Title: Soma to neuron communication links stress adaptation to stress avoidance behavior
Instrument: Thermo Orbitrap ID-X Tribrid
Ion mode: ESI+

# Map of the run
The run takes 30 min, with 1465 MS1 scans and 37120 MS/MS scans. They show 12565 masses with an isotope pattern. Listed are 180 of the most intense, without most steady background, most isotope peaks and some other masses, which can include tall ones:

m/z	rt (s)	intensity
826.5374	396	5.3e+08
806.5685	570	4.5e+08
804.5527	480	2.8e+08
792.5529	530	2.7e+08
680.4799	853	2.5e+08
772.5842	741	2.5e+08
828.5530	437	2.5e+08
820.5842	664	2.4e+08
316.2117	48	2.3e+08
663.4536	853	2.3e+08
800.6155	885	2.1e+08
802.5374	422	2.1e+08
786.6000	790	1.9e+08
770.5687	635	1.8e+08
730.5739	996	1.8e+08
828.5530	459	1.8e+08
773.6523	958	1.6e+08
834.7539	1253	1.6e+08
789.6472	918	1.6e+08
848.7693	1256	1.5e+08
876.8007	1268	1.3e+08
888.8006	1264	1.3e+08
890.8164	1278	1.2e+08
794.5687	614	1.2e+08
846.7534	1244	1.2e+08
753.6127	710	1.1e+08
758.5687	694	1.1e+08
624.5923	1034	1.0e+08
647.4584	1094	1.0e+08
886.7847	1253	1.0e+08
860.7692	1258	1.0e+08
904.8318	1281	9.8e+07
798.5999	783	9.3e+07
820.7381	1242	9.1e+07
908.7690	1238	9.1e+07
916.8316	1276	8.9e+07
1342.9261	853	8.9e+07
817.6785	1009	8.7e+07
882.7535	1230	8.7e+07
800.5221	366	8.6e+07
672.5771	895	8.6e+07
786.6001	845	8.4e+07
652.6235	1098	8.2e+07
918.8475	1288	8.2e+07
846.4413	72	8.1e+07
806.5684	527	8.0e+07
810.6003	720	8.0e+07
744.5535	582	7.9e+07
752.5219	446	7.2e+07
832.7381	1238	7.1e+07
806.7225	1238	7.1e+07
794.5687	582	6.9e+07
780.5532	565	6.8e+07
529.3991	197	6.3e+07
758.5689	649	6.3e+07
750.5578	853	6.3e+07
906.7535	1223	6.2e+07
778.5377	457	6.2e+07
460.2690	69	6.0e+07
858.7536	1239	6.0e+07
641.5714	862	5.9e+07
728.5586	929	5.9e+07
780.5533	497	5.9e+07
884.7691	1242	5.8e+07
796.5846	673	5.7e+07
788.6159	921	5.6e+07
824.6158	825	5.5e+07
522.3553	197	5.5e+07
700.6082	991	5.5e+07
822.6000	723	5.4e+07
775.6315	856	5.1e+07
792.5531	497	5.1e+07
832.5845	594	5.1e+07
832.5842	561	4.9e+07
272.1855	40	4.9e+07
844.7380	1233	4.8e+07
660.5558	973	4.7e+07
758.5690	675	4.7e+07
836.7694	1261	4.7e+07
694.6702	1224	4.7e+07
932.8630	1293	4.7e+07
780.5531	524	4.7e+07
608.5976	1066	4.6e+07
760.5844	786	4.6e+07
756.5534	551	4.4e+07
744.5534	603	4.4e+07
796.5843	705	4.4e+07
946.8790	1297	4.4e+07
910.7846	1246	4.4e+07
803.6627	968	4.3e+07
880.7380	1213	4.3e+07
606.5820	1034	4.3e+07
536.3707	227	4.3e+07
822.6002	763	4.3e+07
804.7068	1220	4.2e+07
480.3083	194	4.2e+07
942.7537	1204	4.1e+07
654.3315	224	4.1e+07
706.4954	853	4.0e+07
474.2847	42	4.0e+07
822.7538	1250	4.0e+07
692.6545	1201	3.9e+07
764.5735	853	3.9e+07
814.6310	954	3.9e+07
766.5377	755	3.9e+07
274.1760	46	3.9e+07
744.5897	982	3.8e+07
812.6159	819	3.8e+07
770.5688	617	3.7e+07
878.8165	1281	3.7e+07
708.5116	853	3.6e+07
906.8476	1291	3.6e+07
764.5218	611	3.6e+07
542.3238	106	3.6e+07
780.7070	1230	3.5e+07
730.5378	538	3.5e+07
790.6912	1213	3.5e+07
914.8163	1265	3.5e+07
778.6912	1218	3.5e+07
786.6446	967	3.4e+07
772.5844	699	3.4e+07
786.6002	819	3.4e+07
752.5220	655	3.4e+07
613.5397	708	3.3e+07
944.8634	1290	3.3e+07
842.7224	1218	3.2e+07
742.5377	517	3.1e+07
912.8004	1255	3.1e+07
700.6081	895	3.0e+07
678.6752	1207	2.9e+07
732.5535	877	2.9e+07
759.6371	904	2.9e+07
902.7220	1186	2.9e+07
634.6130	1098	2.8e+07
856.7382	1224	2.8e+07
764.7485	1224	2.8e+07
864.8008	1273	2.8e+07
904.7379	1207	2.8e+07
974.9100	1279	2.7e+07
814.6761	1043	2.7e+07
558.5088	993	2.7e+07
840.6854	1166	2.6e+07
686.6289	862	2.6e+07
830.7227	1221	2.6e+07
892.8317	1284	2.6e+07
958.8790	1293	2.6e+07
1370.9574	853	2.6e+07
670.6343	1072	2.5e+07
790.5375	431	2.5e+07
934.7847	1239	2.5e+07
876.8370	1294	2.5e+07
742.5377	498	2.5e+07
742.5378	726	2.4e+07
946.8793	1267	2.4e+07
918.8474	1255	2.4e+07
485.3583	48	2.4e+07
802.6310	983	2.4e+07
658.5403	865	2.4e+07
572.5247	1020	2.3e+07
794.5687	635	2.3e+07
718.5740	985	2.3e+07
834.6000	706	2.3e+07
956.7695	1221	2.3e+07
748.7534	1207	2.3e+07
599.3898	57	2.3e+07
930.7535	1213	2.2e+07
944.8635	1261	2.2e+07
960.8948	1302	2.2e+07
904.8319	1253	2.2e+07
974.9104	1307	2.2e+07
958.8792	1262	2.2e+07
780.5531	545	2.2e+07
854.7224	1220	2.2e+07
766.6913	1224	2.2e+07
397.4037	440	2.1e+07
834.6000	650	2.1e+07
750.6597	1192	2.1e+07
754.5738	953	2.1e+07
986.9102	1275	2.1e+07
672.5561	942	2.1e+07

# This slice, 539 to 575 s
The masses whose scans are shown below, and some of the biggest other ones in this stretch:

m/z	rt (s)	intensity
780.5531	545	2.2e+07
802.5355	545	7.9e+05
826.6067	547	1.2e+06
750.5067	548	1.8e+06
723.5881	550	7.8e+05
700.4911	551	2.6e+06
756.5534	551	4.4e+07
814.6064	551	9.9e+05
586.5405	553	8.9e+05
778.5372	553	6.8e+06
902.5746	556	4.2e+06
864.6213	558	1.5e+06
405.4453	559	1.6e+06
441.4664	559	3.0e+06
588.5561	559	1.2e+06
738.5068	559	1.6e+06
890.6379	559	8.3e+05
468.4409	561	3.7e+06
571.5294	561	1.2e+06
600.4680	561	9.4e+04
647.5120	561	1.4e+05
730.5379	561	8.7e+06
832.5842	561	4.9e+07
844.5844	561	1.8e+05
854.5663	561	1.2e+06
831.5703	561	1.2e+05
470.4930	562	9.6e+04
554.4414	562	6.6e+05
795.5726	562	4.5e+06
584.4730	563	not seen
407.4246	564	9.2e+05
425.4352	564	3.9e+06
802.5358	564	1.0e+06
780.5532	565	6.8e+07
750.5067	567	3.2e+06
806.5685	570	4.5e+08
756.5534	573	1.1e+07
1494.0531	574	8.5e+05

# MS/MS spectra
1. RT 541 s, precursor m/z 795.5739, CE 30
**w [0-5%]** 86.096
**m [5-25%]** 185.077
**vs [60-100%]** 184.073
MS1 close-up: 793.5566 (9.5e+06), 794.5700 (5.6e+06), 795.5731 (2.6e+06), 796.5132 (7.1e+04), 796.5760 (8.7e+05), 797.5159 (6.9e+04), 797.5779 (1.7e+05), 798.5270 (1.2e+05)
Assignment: Best ion formula, uncertain: C45H81NO8P+.

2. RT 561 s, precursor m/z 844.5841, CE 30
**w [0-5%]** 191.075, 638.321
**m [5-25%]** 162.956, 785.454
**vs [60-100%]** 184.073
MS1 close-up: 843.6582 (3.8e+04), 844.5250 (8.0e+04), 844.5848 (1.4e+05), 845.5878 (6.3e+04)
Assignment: Best ion formula, uncertain: C49H83NO8P+.
Peaks: 184.073 = C5H15NO4P+

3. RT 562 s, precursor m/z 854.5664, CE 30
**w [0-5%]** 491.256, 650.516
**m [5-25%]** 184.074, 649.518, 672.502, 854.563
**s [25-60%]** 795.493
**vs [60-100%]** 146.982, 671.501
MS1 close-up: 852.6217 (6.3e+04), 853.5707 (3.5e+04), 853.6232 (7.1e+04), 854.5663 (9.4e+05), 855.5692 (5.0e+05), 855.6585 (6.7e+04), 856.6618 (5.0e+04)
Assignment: Ion C48H82NNaO8P+, likely [M+Na]+ of C48H82NO8P; structure open. Class: Glycerophospholipids.
Peaks: 146.982 = C2H5NaO4P+; 491.256 = C27H40O6P+; 649.518 = C43H69O4+; 795.493 = C45H73NaO8P+; 854.563 = C48H82NNaO8P+ precursor

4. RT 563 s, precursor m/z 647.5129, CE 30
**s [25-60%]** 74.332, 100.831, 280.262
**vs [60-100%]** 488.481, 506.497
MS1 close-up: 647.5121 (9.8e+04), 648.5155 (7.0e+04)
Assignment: Ion C35H72N2O6P+, likely [M+H]+ of C35H71N2O6P; structure open. Class: Organic phosphoric acids and derivatives.
Peaks: 488.481 = C33H62NO+

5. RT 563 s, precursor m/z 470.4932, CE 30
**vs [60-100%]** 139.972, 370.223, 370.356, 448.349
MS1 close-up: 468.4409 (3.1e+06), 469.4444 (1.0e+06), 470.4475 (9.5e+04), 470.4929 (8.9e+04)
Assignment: Best ion formula, uncertain: C30H64NO2+. Some main peaks are unassigned, so the spectrum may be mixed. The spectrum may be mixed.

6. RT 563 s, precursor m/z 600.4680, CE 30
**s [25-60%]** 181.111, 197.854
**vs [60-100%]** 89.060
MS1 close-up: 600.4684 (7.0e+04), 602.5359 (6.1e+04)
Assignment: [M+NH4]+ of C30H62O10; probably Polidocanol, CCCCCCCCCCCCOCCOCCOCCOCCOCCOCCOCCOCCOCCO or a near isomer.

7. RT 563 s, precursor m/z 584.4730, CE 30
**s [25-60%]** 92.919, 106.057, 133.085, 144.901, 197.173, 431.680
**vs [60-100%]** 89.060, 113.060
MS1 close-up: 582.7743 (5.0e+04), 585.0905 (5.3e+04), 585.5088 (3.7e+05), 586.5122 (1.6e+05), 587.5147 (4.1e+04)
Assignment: [M+NH4]+ of C30H62O9; a weak lead is CCCCCCCCCCCCCCOCCOCCOCCOCCOCCOCCOCCOCCO or something close to it. Some main peaks are unassigned, so the spectrum may be mixed.

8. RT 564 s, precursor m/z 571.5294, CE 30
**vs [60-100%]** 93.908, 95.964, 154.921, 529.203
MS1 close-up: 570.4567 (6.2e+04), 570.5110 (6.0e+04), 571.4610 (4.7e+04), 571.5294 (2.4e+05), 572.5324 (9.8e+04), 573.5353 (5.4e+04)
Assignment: Likely inorganic or metal-containing ion.

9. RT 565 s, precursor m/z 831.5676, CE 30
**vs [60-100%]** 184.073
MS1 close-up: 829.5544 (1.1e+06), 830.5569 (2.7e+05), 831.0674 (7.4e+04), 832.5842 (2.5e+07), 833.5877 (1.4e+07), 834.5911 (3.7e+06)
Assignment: Best ion formula, uncertain: C46H82NNaO8P+. The selected precursor is its M+1 isotope peak.

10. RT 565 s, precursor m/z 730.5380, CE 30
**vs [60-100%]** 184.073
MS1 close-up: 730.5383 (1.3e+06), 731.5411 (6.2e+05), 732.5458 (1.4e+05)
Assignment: The ion is C40H77NO8P+. Class: Glycerophospholipids.
Peaks: 184.073 = C5H15NO4P+

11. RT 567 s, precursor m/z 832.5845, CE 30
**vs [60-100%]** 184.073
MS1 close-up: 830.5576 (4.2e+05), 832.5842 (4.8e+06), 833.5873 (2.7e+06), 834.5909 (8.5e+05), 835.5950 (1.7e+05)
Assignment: Comes out with scan 3, and together they fit one molecule, C48H82NO8P, as [M+Na]+ there and [M+H]+ here. So this ion is probably C48H83NO8P+.
Peaks: 184.073 = C5H15NO4P+

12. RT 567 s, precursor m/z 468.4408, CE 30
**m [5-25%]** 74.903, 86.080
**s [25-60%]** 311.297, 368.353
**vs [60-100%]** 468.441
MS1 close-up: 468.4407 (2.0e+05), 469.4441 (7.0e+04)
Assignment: Best ion formula, uncertain: C29H58NO3+.

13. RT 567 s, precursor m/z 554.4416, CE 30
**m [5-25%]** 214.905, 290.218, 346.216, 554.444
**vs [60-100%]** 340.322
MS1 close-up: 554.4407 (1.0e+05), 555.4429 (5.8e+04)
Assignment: The ion is C32H60NO6+. This scan alone may not settle the call.

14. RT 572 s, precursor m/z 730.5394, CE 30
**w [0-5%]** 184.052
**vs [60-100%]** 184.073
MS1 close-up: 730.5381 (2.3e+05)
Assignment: Ion C40H77NO8P+, likely [M+H]+ of C40H76NO8P; structure open. Class: Glycerophospholipids.
Peaks: 184.073 = C5H15NO4P+

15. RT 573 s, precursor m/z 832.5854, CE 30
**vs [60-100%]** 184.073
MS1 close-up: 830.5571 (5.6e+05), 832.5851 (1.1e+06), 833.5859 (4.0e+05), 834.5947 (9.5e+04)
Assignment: Appears at about the same time as scan 3, and the two masses fit one molecule, C48H82NO8P, as [M+Na]+ there and [M+H]+ here. The ion is then C48H83NO8P+.
Peaks: 184.073 = C5H15NO4P+

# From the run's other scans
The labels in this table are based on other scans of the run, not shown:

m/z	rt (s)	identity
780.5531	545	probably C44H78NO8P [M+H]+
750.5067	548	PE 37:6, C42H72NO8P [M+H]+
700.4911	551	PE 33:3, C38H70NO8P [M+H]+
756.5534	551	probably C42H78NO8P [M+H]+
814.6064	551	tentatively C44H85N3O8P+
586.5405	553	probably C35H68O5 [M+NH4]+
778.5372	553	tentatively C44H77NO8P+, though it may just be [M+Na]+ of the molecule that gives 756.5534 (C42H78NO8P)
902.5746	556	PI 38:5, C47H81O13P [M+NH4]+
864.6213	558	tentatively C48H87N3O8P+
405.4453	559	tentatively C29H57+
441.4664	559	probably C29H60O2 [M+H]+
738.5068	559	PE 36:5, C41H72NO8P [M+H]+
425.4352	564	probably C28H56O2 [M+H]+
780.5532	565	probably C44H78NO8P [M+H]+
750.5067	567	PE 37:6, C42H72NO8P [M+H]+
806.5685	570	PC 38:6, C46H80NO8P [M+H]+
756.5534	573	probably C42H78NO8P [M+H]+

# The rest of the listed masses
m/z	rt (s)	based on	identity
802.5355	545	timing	probably [M+Na]+ of the molecule that gives 780.5531 (C44H78NO8P)
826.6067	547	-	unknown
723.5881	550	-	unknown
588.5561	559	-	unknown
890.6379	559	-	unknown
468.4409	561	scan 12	tentatively C29H58NO3+
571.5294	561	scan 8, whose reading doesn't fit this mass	unknown
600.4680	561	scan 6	likely Polidocanol or an isomer, C30H62O10 [M+NH4]+, usually a lab contaminant
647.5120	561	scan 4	probably C35H71N2O6P [M+H]+
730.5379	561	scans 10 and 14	probably C40H76NO8P [M+H]+
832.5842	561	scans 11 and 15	probably C48H82NO8P [M+H]+
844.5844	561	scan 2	tentatively C49H83NO8P+
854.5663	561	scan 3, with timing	probably [M+Na]+ of the molecule that gives 832.5842 (C48H82NO8P)
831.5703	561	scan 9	perhaps an isotope peak of C46H82NNaO8P+
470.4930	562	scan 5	tentatively C30H64NO2+ (the spectrum may be mixed)
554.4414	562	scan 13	probably C32H60NO6+
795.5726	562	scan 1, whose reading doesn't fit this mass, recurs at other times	unknown (perhaps background, or a peak's tail)
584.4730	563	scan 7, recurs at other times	tentatively CCCCCCCCCCCCCCOCCOCCOCCOCCOCCOCCOCCOCCO or an isomer, C30H62O9 [M+NH4]+ (the spectrum may be mixed), usually a lab contaminant (not in the survey scan, so doubtful) (perhaps background, or a peak's tail)
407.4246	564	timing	probably [M+H-H2O]+ of the molecule that gives 425.4352 (C28H56O2)
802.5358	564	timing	probably [M+Na]+ of the molecule that gives 780.5532 (C44H78NO8P)
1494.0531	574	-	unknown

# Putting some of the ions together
- At 545 s, 2 masses probably come from one molecule, C44H78NO8P: 780.5531 [M+H]+ and 802.5355 [M+Na]+.
- At 561 s, 2 masses probably come from one molecule, C48H82NO8P: 832.5842 [M+H]+ and 854.5663 [M+Na]+.
- At 564 s, 2 masses probably come from one molecule, C28H56O2: 425.4352 [M+H]+ and 407.4246 [M+H-H2O]+.
- At 565 s, 2 masses probably come from one molecule, C44H78NO8P: 780.5532 [M+H]+ and 802.5358 [M+Na]+.